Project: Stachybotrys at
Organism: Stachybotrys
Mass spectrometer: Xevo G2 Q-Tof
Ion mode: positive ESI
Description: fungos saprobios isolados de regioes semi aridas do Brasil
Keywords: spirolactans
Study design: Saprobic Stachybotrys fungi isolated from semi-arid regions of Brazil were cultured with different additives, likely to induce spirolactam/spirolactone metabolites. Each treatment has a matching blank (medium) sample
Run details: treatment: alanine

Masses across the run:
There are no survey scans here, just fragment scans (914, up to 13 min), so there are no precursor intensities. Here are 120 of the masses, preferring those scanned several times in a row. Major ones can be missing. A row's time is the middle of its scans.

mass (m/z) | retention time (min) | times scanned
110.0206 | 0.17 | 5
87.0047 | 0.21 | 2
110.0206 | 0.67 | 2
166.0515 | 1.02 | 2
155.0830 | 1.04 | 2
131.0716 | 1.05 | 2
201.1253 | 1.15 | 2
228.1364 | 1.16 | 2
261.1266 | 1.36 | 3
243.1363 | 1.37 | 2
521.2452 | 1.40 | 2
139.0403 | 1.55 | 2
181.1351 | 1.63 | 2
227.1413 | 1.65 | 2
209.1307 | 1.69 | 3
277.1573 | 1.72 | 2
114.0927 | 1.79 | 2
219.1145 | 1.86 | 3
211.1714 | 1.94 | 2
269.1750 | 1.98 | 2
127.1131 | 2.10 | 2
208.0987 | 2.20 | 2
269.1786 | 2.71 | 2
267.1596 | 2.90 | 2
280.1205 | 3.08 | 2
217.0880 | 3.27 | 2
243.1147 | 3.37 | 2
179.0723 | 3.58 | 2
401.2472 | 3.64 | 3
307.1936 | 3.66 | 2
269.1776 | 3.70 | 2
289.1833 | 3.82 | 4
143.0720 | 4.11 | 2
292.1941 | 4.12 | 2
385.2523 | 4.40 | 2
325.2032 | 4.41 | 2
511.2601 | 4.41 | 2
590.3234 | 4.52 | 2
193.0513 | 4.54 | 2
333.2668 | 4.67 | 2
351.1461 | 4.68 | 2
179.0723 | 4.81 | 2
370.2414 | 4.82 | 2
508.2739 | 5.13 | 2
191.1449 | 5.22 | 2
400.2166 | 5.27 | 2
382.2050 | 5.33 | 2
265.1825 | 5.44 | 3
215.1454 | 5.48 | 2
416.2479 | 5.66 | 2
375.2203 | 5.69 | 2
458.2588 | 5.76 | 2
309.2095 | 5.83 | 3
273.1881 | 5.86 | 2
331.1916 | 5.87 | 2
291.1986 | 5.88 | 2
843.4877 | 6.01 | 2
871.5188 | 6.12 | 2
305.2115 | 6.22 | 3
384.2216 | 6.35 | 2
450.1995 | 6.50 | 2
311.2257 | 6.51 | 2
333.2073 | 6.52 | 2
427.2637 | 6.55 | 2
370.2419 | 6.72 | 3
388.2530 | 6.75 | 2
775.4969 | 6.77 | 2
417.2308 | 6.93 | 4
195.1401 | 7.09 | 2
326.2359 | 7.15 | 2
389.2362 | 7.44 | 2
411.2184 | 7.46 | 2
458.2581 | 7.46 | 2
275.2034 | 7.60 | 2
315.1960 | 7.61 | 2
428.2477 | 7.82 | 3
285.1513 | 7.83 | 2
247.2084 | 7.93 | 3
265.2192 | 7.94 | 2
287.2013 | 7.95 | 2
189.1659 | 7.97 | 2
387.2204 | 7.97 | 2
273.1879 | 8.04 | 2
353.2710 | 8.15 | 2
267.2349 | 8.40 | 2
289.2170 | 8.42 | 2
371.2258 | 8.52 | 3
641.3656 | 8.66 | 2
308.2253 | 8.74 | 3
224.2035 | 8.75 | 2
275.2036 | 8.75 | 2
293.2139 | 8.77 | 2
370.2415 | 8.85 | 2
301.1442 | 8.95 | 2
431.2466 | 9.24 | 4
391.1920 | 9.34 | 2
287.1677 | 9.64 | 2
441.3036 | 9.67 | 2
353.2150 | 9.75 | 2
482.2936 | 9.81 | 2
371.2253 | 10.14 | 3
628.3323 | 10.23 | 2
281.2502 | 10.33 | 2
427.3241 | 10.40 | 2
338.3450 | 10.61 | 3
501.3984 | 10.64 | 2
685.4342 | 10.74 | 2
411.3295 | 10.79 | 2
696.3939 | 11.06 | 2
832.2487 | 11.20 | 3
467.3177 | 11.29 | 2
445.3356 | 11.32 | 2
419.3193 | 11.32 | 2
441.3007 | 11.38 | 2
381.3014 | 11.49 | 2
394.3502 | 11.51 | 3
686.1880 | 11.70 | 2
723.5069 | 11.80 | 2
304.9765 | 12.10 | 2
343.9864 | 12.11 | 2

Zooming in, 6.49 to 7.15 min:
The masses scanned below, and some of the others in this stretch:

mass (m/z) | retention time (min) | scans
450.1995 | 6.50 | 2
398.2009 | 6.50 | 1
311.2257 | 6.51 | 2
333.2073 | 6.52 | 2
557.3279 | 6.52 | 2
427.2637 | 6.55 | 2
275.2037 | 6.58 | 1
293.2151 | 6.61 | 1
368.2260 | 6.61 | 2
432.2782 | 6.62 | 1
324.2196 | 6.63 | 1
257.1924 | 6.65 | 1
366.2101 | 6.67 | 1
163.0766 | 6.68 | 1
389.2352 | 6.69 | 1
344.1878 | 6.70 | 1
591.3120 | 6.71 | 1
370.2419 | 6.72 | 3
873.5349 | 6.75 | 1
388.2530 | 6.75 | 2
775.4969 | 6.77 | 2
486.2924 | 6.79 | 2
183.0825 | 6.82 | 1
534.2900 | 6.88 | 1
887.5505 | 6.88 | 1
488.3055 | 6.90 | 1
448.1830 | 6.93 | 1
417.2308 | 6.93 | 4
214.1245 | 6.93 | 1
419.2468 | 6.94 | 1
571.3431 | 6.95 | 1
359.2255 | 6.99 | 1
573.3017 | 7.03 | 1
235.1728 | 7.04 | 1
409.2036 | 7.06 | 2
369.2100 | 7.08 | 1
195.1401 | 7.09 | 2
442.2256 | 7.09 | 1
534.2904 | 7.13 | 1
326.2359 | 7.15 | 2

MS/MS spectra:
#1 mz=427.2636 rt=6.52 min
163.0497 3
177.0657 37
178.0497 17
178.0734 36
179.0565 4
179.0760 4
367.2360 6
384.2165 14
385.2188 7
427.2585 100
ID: Likely formula C25H34N2O4 ([M+H]+, ion C25H35N2O4+). Estimated probability 0.98.
Fragment ions: 163.0497 C8H7N2O2+; 177.0657 C9H9N2O2+; 178.0497 C9H8NO3+; 178.0734 C9H10N2O2+•; 179.0565 C9H9NO3+•; 367.2360 C23H31N2O2+ loss of C2H4O2; 384.2165 C23H30NO4+ loss of C2H5N; 427.2585 C25H35N2O4+ (precursor)
Structure candidates for C25H34N2O4 [M+H]+, most likely first: CC(=O)OC1CCC23Oc4c(c(O)cc5c4CNC5=N)CC2(C)C(C)CCC3C1(C)C 0.18; none of these 0.82

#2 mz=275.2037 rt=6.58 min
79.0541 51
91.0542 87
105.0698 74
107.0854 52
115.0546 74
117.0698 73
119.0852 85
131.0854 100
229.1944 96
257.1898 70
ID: The ion is C18H27O2+. Estimated probability 1.00.
Fragment ions: 79.0541 C6H7+ loss of C12H20O2; 91.0542 C7H7+ loss of C11H20O2; 105.0698 C8H9+ loss of C10H18O2; 107.0854 C8H11+ loss of C10H16O2; 115.0546 C9H7+ loss of C9H20O2; 117.0698 C9H9+ loss of C9H18O2; 119.0852 C9H11+ loss of C9H16O2; 131.0854 C10H11+ loss of C8H16O2; 229.1944 C17H25+ loss of CH2O2; 257.1898 C18H25O+ loss of H2O

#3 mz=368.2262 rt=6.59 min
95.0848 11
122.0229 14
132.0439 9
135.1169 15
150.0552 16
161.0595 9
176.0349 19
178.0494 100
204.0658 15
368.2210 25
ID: Best ion formula, uncertain: C23H30NO3+. Estimated probability 0.68.
Fragment ions: 95.0848 C7H11+; 122.0229 C6H4NO2+; 132.0439 C8H6NO+; 135.1169 C10H15+; 150.0552 C8H8NO2+; 161.0595 C10H9O2+; 176.0349 C9H6NO3+ loss of C14H24; 178.0494 C9H8NO3+ loss of C14H22; 204.0658 C11H10NO3+ loss of C12H20; 368.2210 C23H30NO3+ (precursor)

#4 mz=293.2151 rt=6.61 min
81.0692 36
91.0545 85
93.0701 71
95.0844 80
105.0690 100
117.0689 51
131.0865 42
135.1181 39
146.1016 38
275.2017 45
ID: The ion is C18H29O3+. Estimated probability 0.99.
Fragment ions: 81.0692 C6H9+; 91.0545 C7H7+; 93.0701 C7H9+; 95.0844 C7H11+ loss of C11H18O3; 105.0690 C8H9+ loss of C10H20O3; 117.0689 C9H9+ loss of C9H20O3; 275.2017 C18H27O2+ loss of H2O

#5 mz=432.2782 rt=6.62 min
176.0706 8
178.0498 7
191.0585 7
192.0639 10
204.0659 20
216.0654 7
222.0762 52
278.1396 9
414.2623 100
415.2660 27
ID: Likely formula C25H37NO5 ([M+H]+, ion C25H38NO5+). Estimated probability 0.96.
Fragment ions: 176.0706 C10H10NO2+; 178.0498 C9H8NO3+; 192.0639 C10H10NO3+; 204.0659 C11H10NO3+; 216.0654 C12H10NO3+; 222.0762 C11H12NO4+; 278.1396 C15H20NO4+ loss of C10H18O; 414.2623 C25H36NO4+ loss of H2O

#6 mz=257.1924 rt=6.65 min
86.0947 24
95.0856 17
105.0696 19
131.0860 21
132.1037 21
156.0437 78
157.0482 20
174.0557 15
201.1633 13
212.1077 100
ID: Fragments with one fitting formula: 131.0860 C10H11+, 95.0856 C7H11+.

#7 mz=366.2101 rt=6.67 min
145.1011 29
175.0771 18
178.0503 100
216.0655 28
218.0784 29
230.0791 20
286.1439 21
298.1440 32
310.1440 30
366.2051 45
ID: Precursor loses C4H8 to 310.1440, C5H8 to 298.1440. Ranked ion formulas (unconfirmed): C23H28NO3+, score 0.79. Under C23H28NO3+: fragment formulas: 310.1440 C19H20NO3+, 298.1440 C18H20NO3+, 286.1439 C17H20NO3+, 230.0791 C13H12NO3+, 216.0655 C12H10NO3+, 178.0503 C9H8NO3+, 145.1011 C11H13+.

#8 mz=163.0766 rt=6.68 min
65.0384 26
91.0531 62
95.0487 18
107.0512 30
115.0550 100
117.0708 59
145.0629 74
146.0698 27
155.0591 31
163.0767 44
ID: The ion is C10H11O2+.

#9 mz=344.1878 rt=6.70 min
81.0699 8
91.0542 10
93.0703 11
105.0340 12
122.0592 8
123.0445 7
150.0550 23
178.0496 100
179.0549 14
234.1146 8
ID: Best ion formula, uncertain: C20H26NO4+. Estimated probability 0.60.
Fragment ions: 81.0699 C6H9+; 91.0542 C7H7+; 93.0703 C7H9+; 105.0340 C7H5O+; 122.0592 C7H8NO+; 123.0445 C7H7O2+; 150.0550 C8H8NO2+ loss of C12H18O2; 178.0496 C9H8NO3+ loss of C11H18O

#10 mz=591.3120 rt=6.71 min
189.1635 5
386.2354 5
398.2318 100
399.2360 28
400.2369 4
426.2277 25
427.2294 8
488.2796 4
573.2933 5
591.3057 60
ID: Best ion formula, uncertain: C34H43N2O7+. Estimated probability 0.83. Class: Carboxylic acids and derivatives.
Fragment ions: 189.1635 C14H21+; 398.2318 C24H32NO4+ loss of C10H11NO3; 426.2277 C25H32NO5+ loss of C9H11NO2; 488.2796 C31H38NO4+ loss of C3H5NO3; 573.2933 C34H41N2O6+ loss of H2O; 591.3057 C34H43N2O7+ (precursor)

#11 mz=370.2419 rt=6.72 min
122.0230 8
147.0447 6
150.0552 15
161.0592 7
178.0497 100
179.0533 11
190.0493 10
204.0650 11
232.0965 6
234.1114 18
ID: [M+H]+ of C23H31NO3; a weak lead is Chartarutine B, CC(C)=CCCC(C)=CCCC(C)=CCc1c(O)cc2c(c1O)CNC2=O or something close to it. Estimated probability 0.51. Class: Prenol lipids.
Fragment ions: 122.0230 C6H4NO2+; 147.0447 C9H7O2+; 150.0552 C8H8NO2+; 161.0592 C10H9O2+; 178.0497 C9H8NO3+ loss of C14H24; 190.0493 C10H8NO3+ loss of C13H24; 204.0650 C11H10NO3+ loss of C12H22; 232.0965 C13H14NO3+ loss of C10H18; 234.1114 C13H16NO3+ loss of C10H16
Structure candidates for C23H31NO3 [M+H]+, most likely first: Chartarutine B, CC(C)=CCCC(C)=CCCC(C)=CCc1c(O)cc2c(c1O)CNC2=O 0.24; none of these 0.76

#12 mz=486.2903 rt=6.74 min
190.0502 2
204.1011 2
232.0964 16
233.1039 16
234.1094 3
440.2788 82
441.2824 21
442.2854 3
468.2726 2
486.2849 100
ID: [M+H]+ of C28H39NO6; a weak lead is CC(C)C(C(=O)O)N1Cc2c(cc(O)c3c2OC2(C3)C(C)CCC3C(C)(C)C(O)CCC32C)C1=O or something close to it. Estimated probability 0.52. Class: Carboxylic acids and derivatives.
Fragment ions: 232.0964 C13H14NO3+; 233.1039 C13H15NO3+•; 440.2788 C27H38NO4+ loss of CH2O2; 486.2849 C28H40NO6+ (precursor)
Structure candidates for C28H39NO6 [M+H]+, most likely first: CC(C)C(C(=O)O)N1Cc2c(cc(O)c3c2OC2(C3)C(C)CCC3C(C)(C)C(O)CCC32C)C1=O 0.36; none of these 0.64

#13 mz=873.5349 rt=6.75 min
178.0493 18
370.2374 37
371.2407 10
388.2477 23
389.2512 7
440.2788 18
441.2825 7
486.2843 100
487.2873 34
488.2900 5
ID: Best ion formula, uncertain: C51H73N2O10+. Estimated probability 0.58.
Fragment ions: 178.0493 C9H8NO3+; 370.2374 C23H32NO3+; 388.2477 C23H34NO4+; 440.2788 C27H38NO4+; 486.2843 C28H40NO6+
Structure candidates for C51H72N2O10 [M+H]+, most likely first: CC(C)=CCCC(C)=CCCC1(C)Oc2c(c(O)cc3c2CN(CCCC(C(=O)O)N2Cc4c(cc(O)c5c4OC(C)(CCC=C(C)CCC=C(C)C)C(O)C5)C2O)C3O)CC1O 0.17; none of these 0.83

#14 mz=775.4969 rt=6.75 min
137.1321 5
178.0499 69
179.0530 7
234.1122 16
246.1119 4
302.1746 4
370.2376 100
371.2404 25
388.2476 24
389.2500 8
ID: Best ion formula, uncertain: C46H67N2O8+. This ion alone may not settle the call. Estimated probability 0.81.
Fragment ions: 137.1321 C10H17+; 178.0499 C9H8NO3+; 234.1122 C13H16NO3+; 246.1119 C14H16NO3+; 302.1746 C18H24NO3+; 370.2376 C23H32NO3+; 388.2476 C23H34NO4+

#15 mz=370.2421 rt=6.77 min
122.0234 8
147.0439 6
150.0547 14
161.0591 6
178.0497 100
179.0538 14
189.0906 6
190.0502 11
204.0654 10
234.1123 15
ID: [M+H]+ of C23H31NO3; a weak lead is Chartarutine B, CC(C)=CCCC(C)=CCCC(C)=CCc1c(O)cc2c(c1O)CNC2=O or something close to it. Estimated probability 0.51. Class: Prenol lipids.
Fragment ions: 122.0234 C6H4NO2+; 147.0439 C9H7O2+; 150.0547 C8H8NO2+; 161.0591 C10H9O2+; 178.0497 C9H8NO3+ loss of C14H24; 189.0906 C12H13O2+ loss of C11H19NO; 190.0502 C10H8NO3+ loss of C13H24; 204.0654 C11H10NO3+ loss of C12H22; 234.1123 C13H16NO3+ loss of C10H16
Structure candidates for C23H31NO3 [M+H]+, most likely first: Chartarutine B, CC(C)=CCCC(C)=CCCC(C)=CCc1c(O)cc2c(c1O)CNC2=O 0.23; none of these 0.77

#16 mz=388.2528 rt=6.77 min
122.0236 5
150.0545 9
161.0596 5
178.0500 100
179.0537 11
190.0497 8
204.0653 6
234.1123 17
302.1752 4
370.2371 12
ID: Likely formula C23H33NO4 ([M+H]+, ion C23H34NO4+). Estimated probability 0.97. Class: Prenol lipids.
Fragment ions: 122.0236 C6H4NO2+; 150.0545 C8H8NO2+; 161.0596 C10H9O2+; 178.0500 C9H8NO3+; 190.0497 C10H8NO3+ loss of C13H26O; 204.0653 C11H10NO3+ loss of C12H24O; 234.1123 C13H16NO3+ loss of C10H18O; 302.1752 C18H24NO3+ loss of C5H10O; 370.2371 C23H32NO3+ loss of H2O

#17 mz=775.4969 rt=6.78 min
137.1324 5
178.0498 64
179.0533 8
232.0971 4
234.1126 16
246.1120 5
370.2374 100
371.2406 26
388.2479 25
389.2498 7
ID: Elutes with scan 16, and the two masses fit one molecule, C23H33NO4, as [M+H]+ there and [2M+H]+ here. So this ion is probably C46H67N2O8+.
Fragment ions: 137.1324 C10H17+; 178.0498 C9H8NO3+; 234.1126 C13H16NO3+; 246.1120 C14H16NO3+; 370.2374 C23H32NO3+; 388.2479 C23H34NO4+

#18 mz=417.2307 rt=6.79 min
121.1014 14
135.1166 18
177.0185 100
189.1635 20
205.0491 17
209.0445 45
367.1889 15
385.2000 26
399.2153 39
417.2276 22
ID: Likely formula C24H32O6 ([M+H]+, ion C24H33O6+). Estimated probability 0.80.
Fragment ions: 121.1014 C9H13+; 135.1166 C10H15+; 177.0185 C9H5O4+; 189.1635 C14H21+; 205.0491 C11H9O4+; 209.0445 C10H9O5+; 367.1889 C23H27O4+; 385.2000 C23H29O5+ loss of CH4O; 399.2153 C24H31O5+ loss of H2O; 417.2276 C24H33O6+ (precursor)
Structure candidates for C24H32O6 [M+H]+, most likely first: Stachartin G, COC1OC(=O)c2c1cc(O)c1c2OC2(C1)C(C)CCC1C(C)(C)C(O)CCC12C 0.26; none of these 0.74

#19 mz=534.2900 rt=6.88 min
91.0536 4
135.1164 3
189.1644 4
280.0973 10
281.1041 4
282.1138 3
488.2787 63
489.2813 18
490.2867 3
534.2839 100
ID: [M+H]+ of C32H39NO6; a weak lead is CC1CCC2C(C)(C)C(O)CCC2(C)C12Cc1c(O)cc3c(c1O2)CN(C(Cc1ccccc1)C(=O)O)C3=O or something close to it. Estimated probability 0.51. Class: Carboxylic acids and derivatives.
Fragment ions: 91.0536 C7H7+; 135.1164 C10H15+; 189.1644 C14H21+; 280.0973 C17H14NO3+; 282.1138 C17H16NO3+; 488.2787 C31H38NO4+ loss of CH2O2; 534.2839 C32H40NO6+ (precursor)
Structure candidates for C32H39NO6 [M+H]+, most likely first: CC1CCC2C(C)(C)C(O)CCC2(C)C12Cc1c(O)cc3c(c1O2)CN(C(Cc1ccccc1)C(=O)O)C3=O 0.40; CC1CCC2C(C)(C)C(O)CCC23Oc2c(c(OCc4ccccc4)cc4c2CN(CC(=O)O)C4=O)CC13C 0.17; none of these 0.43

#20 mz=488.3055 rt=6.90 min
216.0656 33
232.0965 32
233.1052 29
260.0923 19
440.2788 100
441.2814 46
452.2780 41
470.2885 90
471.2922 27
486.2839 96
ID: Best ion formula, uncertain: C28H42NO6+. Estimated probability 0.89.
Fragment ions: 216.0656 C12H10NO3+; 232.0965 C13H14NO3+; 233.1052 C13H15NO3+•; 260.0923 C14H14NO4+; 440.2788 C27H38NO4+ loss of CH4O2; 452.2780 C28H38NO4+ loss of 2 H2O; 470.2885 C28H40NO5+ loss of H2O

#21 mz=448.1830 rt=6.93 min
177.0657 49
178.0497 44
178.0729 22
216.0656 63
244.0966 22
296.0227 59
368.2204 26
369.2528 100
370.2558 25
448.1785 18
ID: Precursor loses SO3 to 368.2204.

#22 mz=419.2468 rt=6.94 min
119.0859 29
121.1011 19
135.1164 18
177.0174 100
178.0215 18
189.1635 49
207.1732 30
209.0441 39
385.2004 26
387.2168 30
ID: Best ion formula, uncertain: C24H35O6+. Estimated probability 0.82.
Fragment ions: 119.0859 C9H11+; 121.1011 C9H13+; 135.1164 C10H15+; 177.0174 C9H5O4+; 189.1635 C14H21+; 207.1732 C14H23O+; 209.0441 C10H9O5+; 385.2004 C23H29O5+; 387.2168 C23H31O5+ loss of CH4O

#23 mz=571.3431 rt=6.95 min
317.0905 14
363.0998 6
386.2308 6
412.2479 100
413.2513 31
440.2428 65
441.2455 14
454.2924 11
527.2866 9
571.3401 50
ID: Ranked ion formulas (unconfirmed): C32H47N2O7+, score 0.41.

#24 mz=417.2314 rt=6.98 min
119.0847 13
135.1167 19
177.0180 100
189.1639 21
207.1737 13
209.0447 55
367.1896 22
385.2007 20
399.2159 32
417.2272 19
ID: Likely formula C24H32O6 ([M+H]+, ion C24H33O6+). Estimated probability 0.80.
Fragment ions: 119.0847 C9H11+; 135.1167 C10H15+; 177.0180 C9H5O4+; 189.1639 C14H21+; 207.1737 C14H23O+; 209.0447 C10H9O5+; 367.1896 C23H27O4+; 385.2007 C23H29O5+ loss of CH4O; 399.2159 C24H31O5+ loss of H2O; 417.2272 C24H33O6+ (precursor)
Structure candidates for C24H32O6 [M+H]+, most likely first: Stachartin G, COC1OC(=O)c2c1cc(O)c1c2OC2(C1)C(C)CCC1C(C)(C)C(O)CCC12C 0.26; none of these 0.74

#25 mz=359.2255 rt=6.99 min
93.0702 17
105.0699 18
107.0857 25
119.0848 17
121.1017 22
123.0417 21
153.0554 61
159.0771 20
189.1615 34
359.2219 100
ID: Likely formula C22H30O4 ([M+H]+, ion C22H31O4+).

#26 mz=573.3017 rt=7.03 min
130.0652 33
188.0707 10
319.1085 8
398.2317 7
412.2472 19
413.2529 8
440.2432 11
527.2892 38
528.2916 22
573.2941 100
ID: Likely formula C34H40N2O6 ([M+H]+, ion C34H41N2O6+). Estimated probability 0.96. Class: Isoindoles and derivatives.
Fragment ions: 130.0652 C9H8N+; 188.0707 C11H10NO2+; 319.1085 C19H15N2O3+; 398.2317 C24H32NO4+ loss of C10H9NO2; 412.2472 C25H34NO4+ loss of C9H7NO2; 440.2432 C26H34NO5+ loss of C8H7NO; 527.2892 C33H39N2O4+ loss of CH2O2; 573.2941 C34H41N2O6+ (precursor)
Structure candidates for C34H40N2O6 [M+H]+, most likely first: CC(C)=CCCC(C)=CCCC1(C)Oc2c(c(O)cc3c2CN(C(Cc2c[nH]c4ccccc24)C(=O)O)C3=O)CC1O 0.43; none of these 0.57

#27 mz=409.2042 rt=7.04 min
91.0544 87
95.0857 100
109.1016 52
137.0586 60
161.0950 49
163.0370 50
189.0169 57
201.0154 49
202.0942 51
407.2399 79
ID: Best ion formula, uncertain: C25H29O5+.

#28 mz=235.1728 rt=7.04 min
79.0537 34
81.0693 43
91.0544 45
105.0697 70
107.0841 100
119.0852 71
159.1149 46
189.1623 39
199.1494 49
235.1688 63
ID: The ion is C15H23O2+.

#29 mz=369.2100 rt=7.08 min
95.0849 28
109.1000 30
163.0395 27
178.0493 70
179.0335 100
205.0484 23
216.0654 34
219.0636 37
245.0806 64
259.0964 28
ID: The ion is C23H29O4+. Estimated probability 0.94.
Fragment ions: 95.0849 C7H11+; 109.1000 C8H13+; 163.0395 C9H7O3+; 179.0335 C9H7O4+ loss of C14H22; 205.0484 C11H9O4+ loss of C12H20; 219.0636 C12H11O4+ loss of C11H18; 245.0806 C14H13O4+ loss of C9H16; 259.0964 C15H15O4+ loss of C8H14

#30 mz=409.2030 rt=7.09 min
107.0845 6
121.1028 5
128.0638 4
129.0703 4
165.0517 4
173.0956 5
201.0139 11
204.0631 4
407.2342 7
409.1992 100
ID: Best ion formula, uncertain: C23H30NaO5+.

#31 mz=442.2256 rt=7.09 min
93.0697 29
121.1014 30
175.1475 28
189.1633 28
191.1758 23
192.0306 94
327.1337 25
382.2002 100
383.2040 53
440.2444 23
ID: Likely formula C25H31NO6 ([M+H]+, ion C25H32NO6+). Estimated probability 0.85.
Fragment ions: 93.0697 C7H9+; 121.1014 C9H13+; 175.1475 C13H19+; 189.1633 C14H21+; 382.2002 C23H28NO4+ loss of C2H4O2
Structure candidates for C25H31NO6 [M+H]+, most likely first: CC(=O)OC1CCC23Oc4c(c(O)cc5c4C(=O)NC5=O)CC2(C)C(C)CCC3C1(C)C 0.17; CC(=O)OC1CCC2(C)C(CCC(C)C23Cc2c(O)cc4c(c2O3)C(=O)NC4=O)C1(C)C (in silico) 0.03; none of these 0.80

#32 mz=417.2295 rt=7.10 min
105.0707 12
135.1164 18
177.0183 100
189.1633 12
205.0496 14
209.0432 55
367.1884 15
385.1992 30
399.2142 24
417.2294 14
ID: Likely formula C24H32O6 ([M+H]+, ion C24H33O6+). Estimated probability 0.79.
Fragment ions: 105.0707 C8H9+; 135.1164 C10H15+; 177.0183 C9H5O4+; 189.1633 C14H21+; 205.0496 C11H9O4+; 209.0432 C10H9O5+; 367.1884 C23H27O4+; 385.1992 C23H29O5+ loss of CH4O; 399.2142 C24H31O5+ loss of H2O; 417.2294 C24H33O6+ (precursor)
Structure candidates for C24H32O6 [M+H]+, most likely first: Stachartin G, COC1OC(=O)c2c1cc(O)c1c2OC2(C1)C(C)CCC1C(C)(C)C(O)CCC12C 0.26; none of these 0.74

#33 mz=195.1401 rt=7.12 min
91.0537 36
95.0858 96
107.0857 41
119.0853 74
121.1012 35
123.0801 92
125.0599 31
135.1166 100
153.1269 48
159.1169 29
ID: The ion is C12H19O2+. Estimated probability 1.00.
Fragment ions: 91.0537 C7H7+ loss of C5H12O2; 95.0858 C7H11+ loss of C5H8O2; 107.0857 C8H11+ loss of C4H8O2; 119.0853 C9H11+ loss of C3H8O2; 121.1012 C9H13+ loss of C3H6O2; 123.0801 C8H11O+ loss of C4H8O; 125.0599 C7H9O2+ loss of C5H10; 135.1166 C10H15+ loss of C2H4O2; 153.1269 C10H17O+ loss of C2H2O; 159.1169 C12H15+ loss of 2 H2O

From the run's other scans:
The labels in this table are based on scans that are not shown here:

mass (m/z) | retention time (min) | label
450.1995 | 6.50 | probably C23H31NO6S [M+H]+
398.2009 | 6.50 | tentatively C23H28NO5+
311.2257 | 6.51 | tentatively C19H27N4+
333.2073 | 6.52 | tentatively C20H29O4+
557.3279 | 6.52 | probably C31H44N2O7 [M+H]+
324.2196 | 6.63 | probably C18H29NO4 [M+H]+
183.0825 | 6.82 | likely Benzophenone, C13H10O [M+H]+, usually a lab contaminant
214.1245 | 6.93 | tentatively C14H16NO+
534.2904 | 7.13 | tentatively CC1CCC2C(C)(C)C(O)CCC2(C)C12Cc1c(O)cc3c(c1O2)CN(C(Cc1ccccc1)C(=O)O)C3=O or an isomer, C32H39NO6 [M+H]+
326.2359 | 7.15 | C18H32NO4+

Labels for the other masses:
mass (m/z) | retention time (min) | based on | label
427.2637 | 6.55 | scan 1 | probably C25H34N2O4 [M+H]+
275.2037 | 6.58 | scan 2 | C18H27O2+
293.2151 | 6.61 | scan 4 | C18H29O3+
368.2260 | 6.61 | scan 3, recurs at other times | tentatively C23H30NO3+ (perhaps background, or a peak's tail)
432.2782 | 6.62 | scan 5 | probably C25H37NO5 [M+H]+
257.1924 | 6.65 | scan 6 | unassigned
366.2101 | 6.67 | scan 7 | unassigned
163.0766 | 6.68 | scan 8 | probably C10H11O2+
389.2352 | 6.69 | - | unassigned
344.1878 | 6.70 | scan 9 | tentatively C20H26NO4+
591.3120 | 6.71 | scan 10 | tentatively C34H43N2O7+
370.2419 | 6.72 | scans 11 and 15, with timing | tentatively Chartarutine B or an isomer, C23H31NO3 [M+H]+, though it may just be [M+H-H2O]+ of the molecule that gives 388.2530 (C23H33NO4)
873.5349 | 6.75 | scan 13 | tentatively C51H73N2O10+
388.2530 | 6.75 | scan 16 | probably C23H33NO4 [M+H]+
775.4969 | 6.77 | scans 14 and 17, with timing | probably [2M+H]+ of the molecule that gives 388.2530 (C23H33NO4)
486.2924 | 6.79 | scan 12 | tentatively CC(C)C(C(=O)O)N1Cc2c(cc(O)c3c2OC2(C3)C(C)CCC3C(C)(C)C(O)CCC32C)C1=O or an isomer, C28H39NO6 [M+H]+
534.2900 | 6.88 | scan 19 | tentatively CC1CCC2C(C)(C)C(O)CCC2(C)C12Cc1c(O)cc3c(c1O2)CN(C(Cc1ccccc1)C(=O)O)C3=O or an isomer, C32H39NO6 [M+H]+
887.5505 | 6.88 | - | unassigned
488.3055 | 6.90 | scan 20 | tentatively C28H42NO6+
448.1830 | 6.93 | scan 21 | unassigned
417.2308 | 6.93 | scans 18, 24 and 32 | probably C24H32O6 [M+H]+
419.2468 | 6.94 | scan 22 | tentatively C24H35O6+
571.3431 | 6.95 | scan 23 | unassigned
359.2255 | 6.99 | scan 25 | probably C22H30O4 [M+H]+
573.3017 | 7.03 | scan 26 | probably C34H40N2O6 [M+H]+
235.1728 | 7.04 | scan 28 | probably C15H23O2+
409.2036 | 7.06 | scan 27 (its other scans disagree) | tentatively C25H29O5+
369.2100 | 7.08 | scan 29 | C23H29O4+
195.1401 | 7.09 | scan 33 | C12H19O2+
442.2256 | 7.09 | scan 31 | probably C25H31NO6 [M+H]+

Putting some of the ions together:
- At 6.75 min, 2 masses probably come from one molecule, C23H33NO4: 388.2530 [M+H]+ and 775.4969 [2M+H]+.